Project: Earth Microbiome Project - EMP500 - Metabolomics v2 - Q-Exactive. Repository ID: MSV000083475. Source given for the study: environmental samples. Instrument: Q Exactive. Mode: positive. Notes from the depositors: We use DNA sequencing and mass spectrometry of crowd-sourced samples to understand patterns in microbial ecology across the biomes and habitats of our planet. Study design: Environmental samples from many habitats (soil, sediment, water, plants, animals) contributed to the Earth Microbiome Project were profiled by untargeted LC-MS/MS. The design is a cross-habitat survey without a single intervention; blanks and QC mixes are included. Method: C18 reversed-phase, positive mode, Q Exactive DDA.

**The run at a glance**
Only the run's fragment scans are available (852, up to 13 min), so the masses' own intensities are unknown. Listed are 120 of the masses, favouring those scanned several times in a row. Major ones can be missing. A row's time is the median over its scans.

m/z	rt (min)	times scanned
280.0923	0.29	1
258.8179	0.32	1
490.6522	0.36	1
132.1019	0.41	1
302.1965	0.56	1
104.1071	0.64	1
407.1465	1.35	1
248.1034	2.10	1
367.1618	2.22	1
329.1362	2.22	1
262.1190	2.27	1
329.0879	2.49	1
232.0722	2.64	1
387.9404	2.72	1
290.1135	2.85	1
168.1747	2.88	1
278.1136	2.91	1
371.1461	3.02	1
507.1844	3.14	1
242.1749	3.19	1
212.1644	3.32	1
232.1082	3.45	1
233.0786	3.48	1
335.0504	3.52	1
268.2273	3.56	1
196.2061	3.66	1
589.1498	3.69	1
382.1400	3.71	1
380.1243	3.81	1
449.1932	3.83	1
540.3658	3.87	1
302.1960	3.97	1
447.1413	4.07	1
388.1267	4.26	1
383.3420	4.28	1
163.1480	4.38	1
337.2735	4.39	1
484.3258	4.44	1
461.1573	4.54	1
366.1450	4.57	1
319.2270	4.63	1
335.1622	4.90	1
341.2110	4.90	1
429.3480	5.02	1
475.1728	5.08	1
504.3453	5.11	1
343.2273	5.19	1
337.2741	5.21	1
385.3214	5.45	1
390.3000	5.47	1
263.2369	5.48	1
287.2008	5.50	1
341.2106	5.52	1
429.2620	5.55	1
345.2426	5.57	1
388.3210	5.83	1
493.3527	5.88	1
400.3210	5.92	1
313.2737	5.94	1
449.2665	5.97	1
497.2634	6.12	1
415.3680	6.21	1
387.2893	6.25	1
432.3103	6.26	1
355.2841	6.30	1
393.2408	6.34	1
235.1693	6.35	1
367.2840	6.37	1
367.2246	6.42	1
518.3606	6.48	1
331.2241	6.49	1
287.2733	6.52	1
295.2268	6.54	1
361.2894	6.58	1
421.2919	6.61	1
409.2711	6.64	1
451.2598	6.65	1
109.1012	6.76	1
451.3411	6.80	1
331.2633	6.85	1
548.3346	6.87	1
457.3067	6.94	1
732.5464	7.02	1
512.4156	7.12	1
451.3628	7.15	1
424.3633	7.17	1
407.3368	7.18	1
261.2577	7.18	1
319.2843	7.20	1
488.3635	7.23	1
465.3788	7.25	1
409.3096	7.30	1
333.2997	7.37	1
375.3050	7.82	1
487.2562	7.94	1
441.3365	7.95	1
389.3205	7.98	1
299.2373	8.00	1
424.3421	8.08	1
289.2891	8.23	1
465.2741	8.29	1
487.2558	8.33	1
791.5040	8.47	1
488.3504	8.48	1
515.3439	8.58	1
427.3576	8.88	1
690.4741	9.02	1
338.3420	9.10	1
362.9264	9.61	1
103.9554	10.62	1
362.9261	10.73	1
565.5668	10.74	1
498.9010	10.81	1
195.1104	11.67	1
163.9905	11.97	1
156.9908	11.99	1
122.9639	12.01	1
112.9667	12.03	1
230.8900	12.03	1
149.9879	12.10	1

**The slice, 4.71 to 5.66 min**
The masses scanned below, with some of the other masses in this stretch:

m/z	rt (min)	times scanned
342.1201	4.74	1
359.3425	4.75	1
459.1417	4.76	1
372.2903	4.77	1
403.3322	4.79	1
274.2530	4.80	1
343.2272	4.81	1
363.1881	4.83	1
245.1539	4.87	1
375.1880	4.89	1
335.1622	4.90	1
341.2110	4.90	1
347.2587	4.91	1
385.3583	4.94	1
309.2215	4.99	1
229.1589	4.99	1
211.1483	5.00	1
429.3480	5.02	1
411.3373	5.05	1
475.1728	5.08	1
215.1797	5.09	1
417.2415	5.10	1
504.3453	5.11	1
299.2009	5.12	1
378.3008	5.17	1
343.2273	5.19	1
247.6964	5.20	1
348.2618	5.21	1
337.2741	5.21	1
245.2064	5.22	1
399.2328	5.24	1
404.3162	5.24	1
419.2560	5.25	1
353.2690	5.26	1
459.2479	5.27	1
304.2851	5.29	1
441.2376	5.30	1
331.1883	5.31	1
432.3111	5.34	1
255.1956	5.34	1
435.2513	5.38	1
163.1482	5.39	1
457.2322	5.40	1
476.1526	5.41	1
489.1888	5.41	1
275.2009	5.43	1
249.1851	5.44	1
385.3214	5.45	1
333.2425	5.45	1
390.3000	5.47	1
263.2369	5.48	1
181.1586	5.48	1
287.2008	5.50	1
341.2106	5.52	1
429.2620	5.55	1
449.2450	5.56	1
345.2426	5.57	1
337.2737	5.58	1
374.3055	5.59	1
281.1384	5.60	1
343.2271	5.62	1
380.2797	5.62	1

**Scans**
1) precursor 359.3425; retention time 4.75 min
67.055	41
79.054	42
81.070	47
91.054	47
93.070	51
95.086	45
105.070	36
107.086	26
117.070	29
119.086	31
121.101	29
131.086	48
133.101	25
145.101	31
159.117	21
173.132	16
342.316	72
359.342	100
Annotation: Likely formula C24H42N2 ([M+H]+, ion C24H43N2+). Confidence 0.87.
Annotated peaks: 67.055 C5H7+; 79.054 C6H7+; 81.070 C6H9+; 91.054 C7H7+; 93.070 C7H9+; 95.086 C7H11+; 105.070 C8H9+; 107.086 C8H11+; 117.070 C9H9+; 119.086 C9H11+; 131.086 C10H11+; 133.101 C10H13+; 145.101 C11H13+; 159.117 C12H15+; 173.132 C13H17+; 342.316 C24H40N+ loss of NH3; 359.342 C24H43N2+ precursor

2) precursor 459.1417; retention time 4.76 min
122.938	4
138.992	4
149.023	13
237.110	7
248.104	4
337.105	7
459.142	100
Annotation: Best ion formula, uncertain: C25H24NaO7+. Confidence 0.65.
Annotated peaks: 149.023 C8H5O3+; 248.104 C14H16O4+•; 337.105 C18H18NaO5+; 459.142 C25H24NaO7+ precursor

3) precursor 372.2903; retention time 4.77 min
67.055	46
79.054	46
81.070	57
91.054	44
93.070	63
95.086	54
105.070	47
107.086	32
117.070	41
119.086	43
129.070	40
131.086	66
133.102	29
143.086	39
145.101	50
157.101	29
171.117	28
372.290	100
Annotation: Ion formula C24H38NO2+; adduct and structure open. Confidence 1.00.
Annotated peaks: 67.055 C5H7+; 79.054 C6H7+; 81.070 C6H9+; 91.054 C7H7+; 93.070 C7H9+; 95.086 C7H11+; 105.070 C8H9+; 107.086 C8H11+; 117.070 C9H9+; 119.086 C9H11+; 129.070 C10H9+; 131.086 C10H11+; 133.102 C10H13+; 143.086 C11H11+; 145.101 C11H13+; 157.101 C12H13+; 171.117 C13H15+; 372.290 C24H38NO2+ precursor

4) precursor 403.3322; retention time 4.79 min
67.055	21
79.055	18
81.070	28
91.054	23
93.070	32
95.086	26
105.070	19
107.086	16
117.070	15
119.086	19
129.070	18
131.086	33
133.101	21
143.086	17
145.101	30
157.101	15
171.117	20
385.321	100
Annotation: C25H43N2O2+ fits the precursor's mass; [M+H]+ of C25H42N2O2. Structure not assigned.
Annotated peaks: 67.055 C5H7+; 79.055 C6H7+; 81.070 C6H9+; 91.054 C7H7+; 93.070 C7H9+; 95.086 C7H11+; 105.070 C8H9+; 107.086 C8H11+; 117.070 C9H9+; 119.086 C9H11+; 129.070 C10H9+; 131.086 C10H11+; 133.101 C10H13+; 143.086 C11H11+; 145.101 C11H13+; 157.101 C12H13+; 171.117 C13H15+; 385.321 C25H41N2O+ loss of H2O

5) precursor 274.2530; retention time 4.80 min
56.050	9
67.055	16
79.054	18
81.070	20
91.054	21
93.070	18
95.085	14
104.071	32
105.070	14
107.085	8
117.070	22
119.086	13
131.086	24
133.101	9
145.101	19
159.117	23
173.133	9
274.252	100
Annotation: Ion formula C19H32N+; adduct and structure open. Confidence 0.99.
Annotated peaks: 56.050 C3H6N+; 67.055 C5H7+; 79.054 C6H7+; 81.070 C6H9+; 91.054 C7H7+; 93.070 C7H9+; 95.085 C7H11+; 105.070 C8H9+; 107.085 C8H11+; 117.070 C9H9+; 119.086 C9H11+; 131.086 C10H11+; 133.101 C10H13+; 145.101 C11H13+; 159.117 C12H15+; 173.133 C13H17+; 274.252 C19H32N+ precursor
Ranked candidates for C19H31N [M+H]+: nonadeca-4,7,10,13,16-pentaen-1-amine, CCC=CCC=CCC=CCC=CCC=CCCCN (41%); CCCCCC=CC1(C=CCCCCN)C=CCC=C1 (6%); not listed (53%)

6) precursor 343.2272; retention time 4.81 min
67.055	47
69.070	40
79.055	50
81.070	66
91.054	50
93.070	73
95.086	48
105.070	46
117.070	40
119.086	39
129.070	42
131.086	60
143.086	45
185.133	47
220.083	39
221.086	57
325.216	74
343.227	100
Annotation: Ion formula C22H31O3+; adduct and structure open. Confidence 1.00.
Annotated peaks: 67.055 C5H7+; 69.070 C5H9+; 79.055 C6H7+; 81.070 C6H9+; 91.054 C7H7+; 93.070 C7H9+; 95.086 C7H11+; 105.070 C8H9+; 117.070 C9H9+; 119.086 C9H11+; 129.070 C10H9+; 131.086 C10H11+; 143.086 C11H11+; 185.133 C14H17+; 325.216 C22H29O2+ loss of H2O; 343.227 C22H31O3+ precursor

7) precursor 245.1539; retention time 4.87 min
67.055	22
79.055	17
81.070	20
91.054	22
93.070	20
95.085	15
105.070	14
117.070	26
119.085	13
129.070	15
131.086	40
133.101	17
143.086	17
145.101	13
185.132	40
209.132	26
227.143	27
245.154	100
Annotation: Ion formula C16H21O2+; adduct and structure open. Confidence 1.00.
Annotated peaks: 67.055 C5H7+; 79.055 C6H7+; 81.070 C6H9+; 91.054 C7H7+; 93.070 C7H9+; 95.085 C7H11+; 105.070 C8H9+; 117.070 C9H9+; 119.085 C9H11+; 129.070 C10H9+; 131.086 C10H11+; 133.101 C10H13+; 143.086 C11H11+; 145.101 C11H13+; 185.132 C14H17+ loss of C2H4O2; 209.132 C16H17+ loss of 2 H2O; 227.143 C16H19O+ loss of H2O; 245.154 C16H21O2+ precursor

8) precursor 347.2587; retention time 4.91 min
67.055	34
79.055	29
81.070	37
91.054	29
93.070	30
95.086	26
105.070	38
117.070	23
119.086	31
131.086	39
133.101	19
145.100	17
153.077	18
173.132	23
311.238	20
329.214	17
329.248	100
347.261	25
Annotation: Ion formula C22H35O3+; adduct and structure open. Confidence 1.00.
Annotated peaks: 67.055 C5H7+; 79.055 C6H7+; 81.070 C6H9+; 91.054 C7H7+; 93.070 C7H9+; 95.086 C7H11+; 105.070 C8H9+; 117.070 C9H9+; 119.086 C9H11+; 131.086 C10H11+; 133.101 C10H13+; 145.100 C11H13+; 173.132 C13H17+; 311.238 C22H31O+ loss of 2 H2O; 329.248 C22H33O2+ loss of H2O; 347.261 C22H35O3+ precursor

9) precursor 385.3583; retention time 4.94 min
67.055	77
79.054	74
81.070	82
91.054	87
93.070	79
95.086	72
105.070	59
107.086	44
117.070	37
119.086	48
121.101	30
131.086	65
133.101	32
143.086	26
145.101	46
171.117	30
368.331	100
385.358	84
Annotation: Likely formula C26H44N2 ([M+H]+, ion C26H45N2+). Confidence 0.82.
Annotated peaks: 67.055 C5H7+; 79.054 C6H7+; 81.070 C6H9+; 91.054 C7H7+; 93.070 C7H9+; 95.086 C7H11+; 105.070 C8H9+; 107.086 C8H11+; 117.070 C9H9+; 119.086 C9H11+; 131.086 C10H11+; 133.101 C10H13+; 143.086 C11H11+; 145.101 C11H13+; 171.117 C13H15+; 368.331 C26H42N+ loss of NH3; 385.358 C26H45N2+ precursor

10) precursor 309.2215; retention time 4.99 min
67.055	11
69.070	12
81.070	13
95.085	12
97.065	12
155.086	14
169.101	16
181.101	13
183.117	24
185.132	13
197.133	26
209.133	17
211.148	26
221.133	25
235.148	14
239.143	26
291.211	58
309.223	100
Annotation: Ion formula C22H29O+; adduct and structure open. Confidence 0.92.
Annotated peaks: 67.055 C5H7+; 69.070 C5H9+; 81.070 C6H9+; 95.085 C7H11+; 97.065 C6H9O+; 155.086 C12H11+; 169.101 C13H13+; 181.101 C14H13+; 183.117 C14H15+; 185.132 C14H17+; 197.133 C15H17+; 209.133 C16H17+; 211.148 C16H19+ loss of C6H10O; 221.133 C17H17+ loss of C5H12O; 235.148 C18H19+ loss of C4H10O; 239.143 C17H19O+ loss of C5H10; 291.211 C22H27+ loss of H2O; 309.223 C22H29O+ precursor

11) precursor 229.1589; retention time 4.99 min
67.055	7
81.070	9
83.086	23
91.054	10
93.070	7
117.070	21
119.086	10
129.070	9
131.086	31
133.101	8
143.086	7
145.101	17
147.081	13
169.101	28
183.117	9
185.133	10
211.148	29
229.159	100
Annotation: Ion formula C16H21O+; adduct and structure open. Confidence 1.00.
Annotated peaks: 67.055 C5H7+; 81.070 C6H9+; 83.086 C6H11+; 91.054 C7H7+; 93.070 C7H9+; 117.070 C9H9+; 119.086 C9H11+; 129.070 C10H9+; 131.086 C10H11+ loss of C6H10O; 133.101 C10H13+ loss of C6H8O; 143.086 C11H11+ loss of C5H10O; 145.101 C11H13+ loss of C5H8O; 147.081 C10H11O+ loss of C6H10; 169.101 C13H13+ loss of C3H8O; 183.117 C14H15+ loss of C2H6O; 185.133 C14H17+ loss of C2H4O; 211.148 C16H19+ loss of H2O; 229.159 C16H21O+ precursor

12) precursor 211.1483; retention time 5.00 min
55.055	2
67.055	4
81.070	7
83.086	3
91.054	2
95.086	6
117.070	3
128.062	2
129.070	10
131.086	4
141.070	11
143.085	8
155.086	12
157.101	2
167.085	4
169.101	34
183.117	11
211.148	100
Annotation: Ion formula C16H19+; adduct and structure open. Confidence 0.99.
Annotated peaks: 55.055 C4H7+; 67.055 C5H7+; 81.070 C6H9+; 83.086 C6H11+; 91.054 C7H7+; 95.086 C7H11+; 117.070 C9H9+ loss of C7H10; 129.070 C10H9+ loss of C6H10; 131.086 C10H11+ loss of C6H8; 141.070 C11H9+ loss of C5H10; 143.085 C11H11+ loss of C5H8; 155.086 C12H11+ loss of C4H8; 157.101 C12H13+ loss of C4H6; 167.085 C13H11+ loss of C3H8; 169.101 C13H13+ loss of C3H6; 183.117 C14H15+ loss of C2H4; 211.148 C16H19+ precursor

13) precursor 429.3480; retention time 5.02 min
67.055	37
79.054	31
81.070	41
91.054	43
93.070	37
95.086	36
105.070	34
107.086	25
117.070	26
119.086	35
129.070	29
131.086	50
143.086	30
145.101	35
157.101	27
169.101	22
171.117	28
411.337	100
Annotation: C27H45N2O2+ fits the precursor's mass; [M+H]+ of C27H44N2O2. Structure not assigned.
Annotated peaks: 67.055 C5H7+; 79.054 C6H7+; 81.070 C6H9+; 91.054 C7H7+; 93.070 C7H9+; 95.086 C7H11+; 105.070 C8H9+; 107.086 C8H11+; 117.070 C9H9+; 119.086 C9H11+; 129.070 C10H9+; 131.086 C10H11+; 143.086 C11H11+; 145.101 C11H13+; 157.101 C12H13+; 169.101 C13H13+; 171.117 C13H15+; 411.337 C27H43N2O+ loss of H2O

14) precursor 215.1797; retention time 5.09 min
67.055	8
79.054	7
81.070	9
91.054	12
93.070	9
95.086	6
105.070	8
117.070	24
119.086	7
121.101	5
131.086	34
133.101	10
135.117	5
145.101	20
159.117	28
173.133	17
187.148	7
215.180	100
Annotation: Ion formula C16H23+; adduct and structure open. Confidence 1.00.
Annotated peaks: 67.055 C5H7+; 79.054 C6H7+; 81.070 C6H9+; 91.054 C7H7+; 93.070 C7H9+; 95.086 C7H11+; 105.070 C8H9+; 117.070 C9H9+ loss of C7H14; 119.086 C9H11+ loss of C7H12; 131.086 C10H11+ loss of C6H12; 133.101 C10H13+ loss of C6H10; 135.117 C10H15+ loss of C6H8; 145.101 C11H13+ loss of C5H10; 159.117 C12H15+ loss of C4H8; 173.133 C13H17+ loss of C3H6; 187.148 C14H19+ loss of C2H4; 215.180 C16H23+ precursor

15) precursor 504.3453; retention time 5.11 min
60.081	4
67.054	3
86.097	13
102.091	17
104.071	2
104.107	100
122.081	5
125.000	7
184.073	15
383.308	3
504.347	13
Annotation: Likely formula C26H50NO6P ([M+H]+, ion C26H51NO6P+). Confidence 0.89.
Annotated peaks: 86.097 C5H12N+; 102.091 C5H12NO+; 104.107 C5H14NO+; 122.081 C4H12NO3+; 125.000 C2H6O4P+; 184.073 C5H15NO4P+; 504.347 C26H51NO6P+ precursor

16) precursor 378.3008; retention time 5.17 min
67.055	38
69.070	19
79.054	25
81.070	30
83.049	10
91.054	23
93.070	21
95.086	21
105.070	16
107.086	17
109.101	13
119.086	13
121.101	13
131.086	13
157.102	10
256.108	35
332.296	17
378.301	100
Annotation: Ion formula C23H40NO3+; adduct and structure open. Confidence 0.98.
Annotated peaks: 67.055 C5H7+; 69.070 C5H9+; 79.054 C6H7+; 81.070 C6H9+; 83.049 C5H7O+; 91.054 C7H7+; 93.070 C7H9+; 95.086 C7H11+; 105.070 C8H9+; 107.086 C8H11+; 109.101 C8H13+; 119.086 C9H11+; 131.086 C10H11+; 157.102 C12H13+; 332.296 C22H38NO+ loss of CH2O2; 378.301 C23H40NO3+ precursor

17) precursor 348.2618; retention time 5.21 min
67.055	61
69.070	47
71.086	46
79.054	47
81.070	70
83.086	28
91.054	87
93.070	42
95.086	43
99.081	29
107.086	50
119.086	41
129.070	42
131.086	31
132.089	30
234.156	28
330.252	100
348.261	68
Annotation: Neutral losses: H2O to 330.252. Fragments with one fitting formula: 131.086 C10H11+, 129.070 C10H9+, 119.086 C9H11+, 107.086 C8H11+, 99.081 C6H11O+, 95.086 C7H11+, 93.070 C7H9+, 91.054 C7H7+, 83.086 C6H11+, 81.070 C6H9+, 79.054 C6H7+, 71.086 C5H11+, 69.070 C5H9+, 67.055 C5H7+. Candidate ion formulas, none certain: C18H35N3NaO2+, score 0.13. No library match.

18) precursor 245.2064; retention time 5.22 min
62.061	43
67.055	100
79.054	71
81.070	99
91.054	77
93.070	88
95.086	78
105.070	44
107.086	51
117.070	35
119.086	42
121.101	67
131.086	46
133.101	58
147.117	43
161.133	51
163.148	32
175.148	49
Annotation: No formula scored well. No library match.

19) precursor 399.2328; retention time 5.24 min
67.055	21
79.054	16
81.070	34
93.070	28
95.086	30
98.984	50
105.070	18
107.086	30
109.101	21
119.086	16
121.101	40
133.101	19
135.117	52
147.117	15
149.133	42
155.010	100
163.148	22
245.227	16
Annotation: Fragments with one fitting formula: 163.148 C12H19+, 149.133 C11H17+, 147.117 C11H15+, 135.117 C10H15+, 133.101 C10H13+, 119.086 C9H11+, 109.101 C8H13+, 107.086 C8H11+, 105.070 C8H9+, 95.086 C7H11+, 93.070 C7H9+, 81.070 C6H9+, 79.054 C6H7+, 67.055 C5H7+. No formula scored well. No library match.

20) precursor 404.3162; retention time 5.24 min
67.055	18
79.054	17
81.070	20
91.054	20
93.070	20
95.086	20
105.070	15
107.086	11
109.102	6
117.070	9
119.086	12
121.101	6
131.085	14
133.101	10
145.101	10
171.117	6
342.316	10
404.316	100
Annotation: Ion formula C25H42NO3+; adduct and structure open. Confidence 0.99.
Annotated peaks: 67.055 C5H7+; 79.054 C6H7+; 81.070 C6H9+; 91.054 C7H7+; 93.070 C7H9+; 95.086 C7H11+; 105.070 C8H9+; 107.086 C8H11+; 109.102 C8H13+; 117.070 C9H9+; 119.086 C9H11+; 131.085 C10H11+; 133.101 C10H13+; 145.101 C11H13+; 171.117 C13H15+; 342.316 C24H40N+ loss of CH2O3; 404.316 C25H42NO3+ precursor

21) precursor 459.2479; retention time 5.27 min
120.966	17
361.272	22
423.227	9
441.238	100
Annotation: Best ion formula, uncertain: C21H41NaO7P+. Another ion of the same compound would help confirm this. Confidence 0.68.
Annotated peaks: 361.272 C21H38NaO3+ loss of H3PO4; 441.238 C21H39NaO6P+ loss of H2O

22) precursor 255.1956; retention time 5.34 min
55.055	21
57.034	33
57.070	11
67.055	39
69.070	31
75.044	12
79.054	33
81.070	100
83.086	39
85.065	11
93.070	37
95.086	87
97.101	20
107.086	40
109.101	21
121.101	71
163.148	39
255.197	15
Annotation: Ion formula C15H27O3+; adduct and structure open. Confidence 1.00.
Annotated peaks: 55.055 C4H7+; 57.034 C3H5O+; 57.070 C4H9+; 67.055 C5H7+; 69.070 C5H9+; 75.044 C3H7O2+; 79.054 C6H7+; 81.070 C6H9+; 83.086 C6H11+; 85.065 C5H9O+; 93.070 C7H9+; 95.086 C7H11+; 97.101 C7H13+; 107.086 C8H11+; 109.101 C8H13+; 163.148 C12H19+ loss of C3H8O3; 255.197 C15H27O3+ precursor

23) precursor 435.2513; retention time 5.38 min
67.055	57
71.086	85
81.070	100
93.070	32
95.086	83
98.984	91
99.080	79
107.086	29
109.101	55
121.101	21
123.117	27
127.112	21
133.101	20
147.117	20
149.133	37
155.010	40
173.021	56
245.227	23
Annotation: Likely formula C21H39O7P ([M+H]+, ion C21H40O7P+). Confidence 0.92. Class: Glycerophospholipids.
Annotated peaks: 67.055 C5H7+; 71.086 C5H11+; 81.070 C6H9+; 93.070 C7H9+; 95.086 C7H11+; 98.984 H4O4P+; 99.080 C6H11O+; 107.086 C8H11+; 109.101 C8H13+; 123.117 C9H15+; 127.112 C8H15O+; 133.101 C10H13+; 147.117 C11H15+; 149.133 C11H17+; 155.010 C3H8O5P+; 173.021 C3H10O6P+; 245.227 C18H29+

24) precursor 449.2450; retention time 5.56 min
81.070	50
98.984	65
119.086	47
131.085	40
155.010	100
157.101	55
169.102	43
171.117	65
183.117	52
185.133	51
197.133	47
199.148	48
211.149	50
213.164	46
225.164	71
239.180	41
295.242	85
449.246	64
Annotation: Fragments with one fitting formula: 171.117 C13H15+, 169.102 C13H13+, 157.101 C12H13+, 131.085 C10H11+, 119.086 C9H11+, 81.070 C6H9+. Candidate ion formulas, none certain: C25H38O5P+, score 0.32. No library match.

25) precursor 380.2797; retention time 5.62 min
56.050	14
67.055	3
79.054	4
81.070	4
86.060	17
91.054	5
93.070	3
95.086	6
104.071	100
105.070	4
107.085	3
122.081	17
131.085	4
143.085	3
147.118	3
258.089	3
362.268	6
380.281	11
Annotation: Likely formula C22H37NO4 ([M+H]+, ion C22H38NO4+). Confidence 0.71.
Annotated peaks: 56.050 C3H6N+; 86.060 C4H8NO+; 91.054 C7H7+; 95.086 C7H11+; 104.071 C4H10NO2+; 122.081 C4H12NO3+; 362.268 C22H36NO3+ loss of H2O; 380.281 C22H38NO4+ precursor

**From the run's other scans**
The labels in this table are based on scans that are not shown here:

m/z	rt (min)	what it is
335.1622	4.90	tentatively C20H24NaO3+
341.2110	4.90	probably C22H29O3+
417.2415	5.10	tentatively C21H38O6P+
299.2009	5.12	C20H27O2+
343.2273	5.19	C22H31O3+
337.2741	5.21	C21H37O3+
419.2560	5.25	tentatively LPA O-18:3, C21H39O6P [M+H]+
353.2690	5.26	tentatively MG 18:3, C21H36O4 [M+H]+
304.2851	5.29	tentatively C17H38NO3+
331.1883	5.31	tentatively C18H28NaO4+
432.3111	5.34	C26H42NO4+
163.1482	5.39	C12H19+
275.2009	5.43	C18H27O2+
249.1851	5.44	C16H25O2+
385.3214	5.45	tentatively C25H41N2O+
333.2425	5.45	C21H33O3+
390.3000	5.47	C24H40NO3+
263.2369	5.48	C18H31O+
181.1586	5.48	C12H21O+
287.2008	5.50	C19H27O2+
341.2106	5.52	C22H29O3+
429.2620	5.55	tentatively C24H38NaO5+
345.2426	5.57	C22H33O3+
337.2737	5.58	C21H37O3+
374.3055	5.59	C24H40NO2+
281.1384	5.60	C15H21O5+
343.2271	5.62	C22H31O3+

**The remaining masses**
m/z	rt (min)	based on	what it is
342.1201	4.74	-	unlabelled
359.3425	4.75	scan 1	probably C24H42N2 [M+H]+
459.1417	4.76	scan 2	tentatively C25H24NaO7+
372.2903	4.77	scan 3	C24H38NO2+
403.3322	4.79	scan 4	probably C25H42N2O2 [M+H]+
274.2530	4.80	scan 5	C19H32N+
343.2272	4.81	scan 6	C22H31O3+
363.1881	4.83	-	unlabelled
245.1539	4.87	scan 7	C16H21O2+
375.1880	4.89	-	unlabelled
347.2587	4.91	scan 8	C22H35O3+
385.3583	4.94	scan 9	probably C26H44N2 [M+H]+
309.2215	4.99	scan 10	C22H29O+
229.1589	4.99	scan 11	C16H21O+
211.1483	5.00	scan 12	C16H19+
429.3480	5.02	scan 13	probably C27H44N2O2 [M+H]+
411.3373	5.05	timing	probably [M+H-H2O]+ of the molecule that gives 429.3480 (C27H44N2O2)
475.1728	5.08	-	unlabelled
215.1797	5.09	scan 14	C16H23+
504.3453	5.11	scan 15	probably C26H50NO6P [M+H]+
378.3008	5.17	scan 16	C23H40NO3+
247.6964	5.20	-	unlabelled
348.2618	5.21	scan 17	unlabelled
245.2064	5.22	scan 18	unlabelled
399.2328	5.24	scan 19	unlabelled
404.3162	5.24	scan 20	C25H42NO3+
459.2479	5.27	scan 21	tentatively C21H41NaO7P+
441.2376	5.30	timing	probably [M+Na]+ of the molecule that gives 419.2560 (tentatively LPA O-18:3)
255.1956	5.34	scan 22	C15H27O3+
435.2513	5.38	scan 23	probably C21H39O7P [M+H]+
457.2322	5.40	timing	probably [M+Na]+ of the molecule that gives 435.2513 (C21H39O7P)
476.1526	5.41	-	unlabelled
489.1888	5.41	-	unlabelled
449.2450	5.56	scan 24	unlabelled
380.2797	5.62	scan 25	probably C22H37NO4 [M+H]+

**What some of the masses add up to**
- At 5.02 min, 2 masses probably come from one molecule, C27H44N2O2: 429.3480 [M+H]+ and 411.3373 [M+H-H2O]+.
- At 5.25 min, 2 masses probably come from one molecule, tentatively LPA O-18:3 (C21H39O6P): 419.2560 [M+H]+ and 441.2376 [M+Na]+.
- At 5.38 min, 2 masses probably come from one molecule, C21H39O7P: 435.2513 [M+H]+ and 457.2322 [M+Na]+.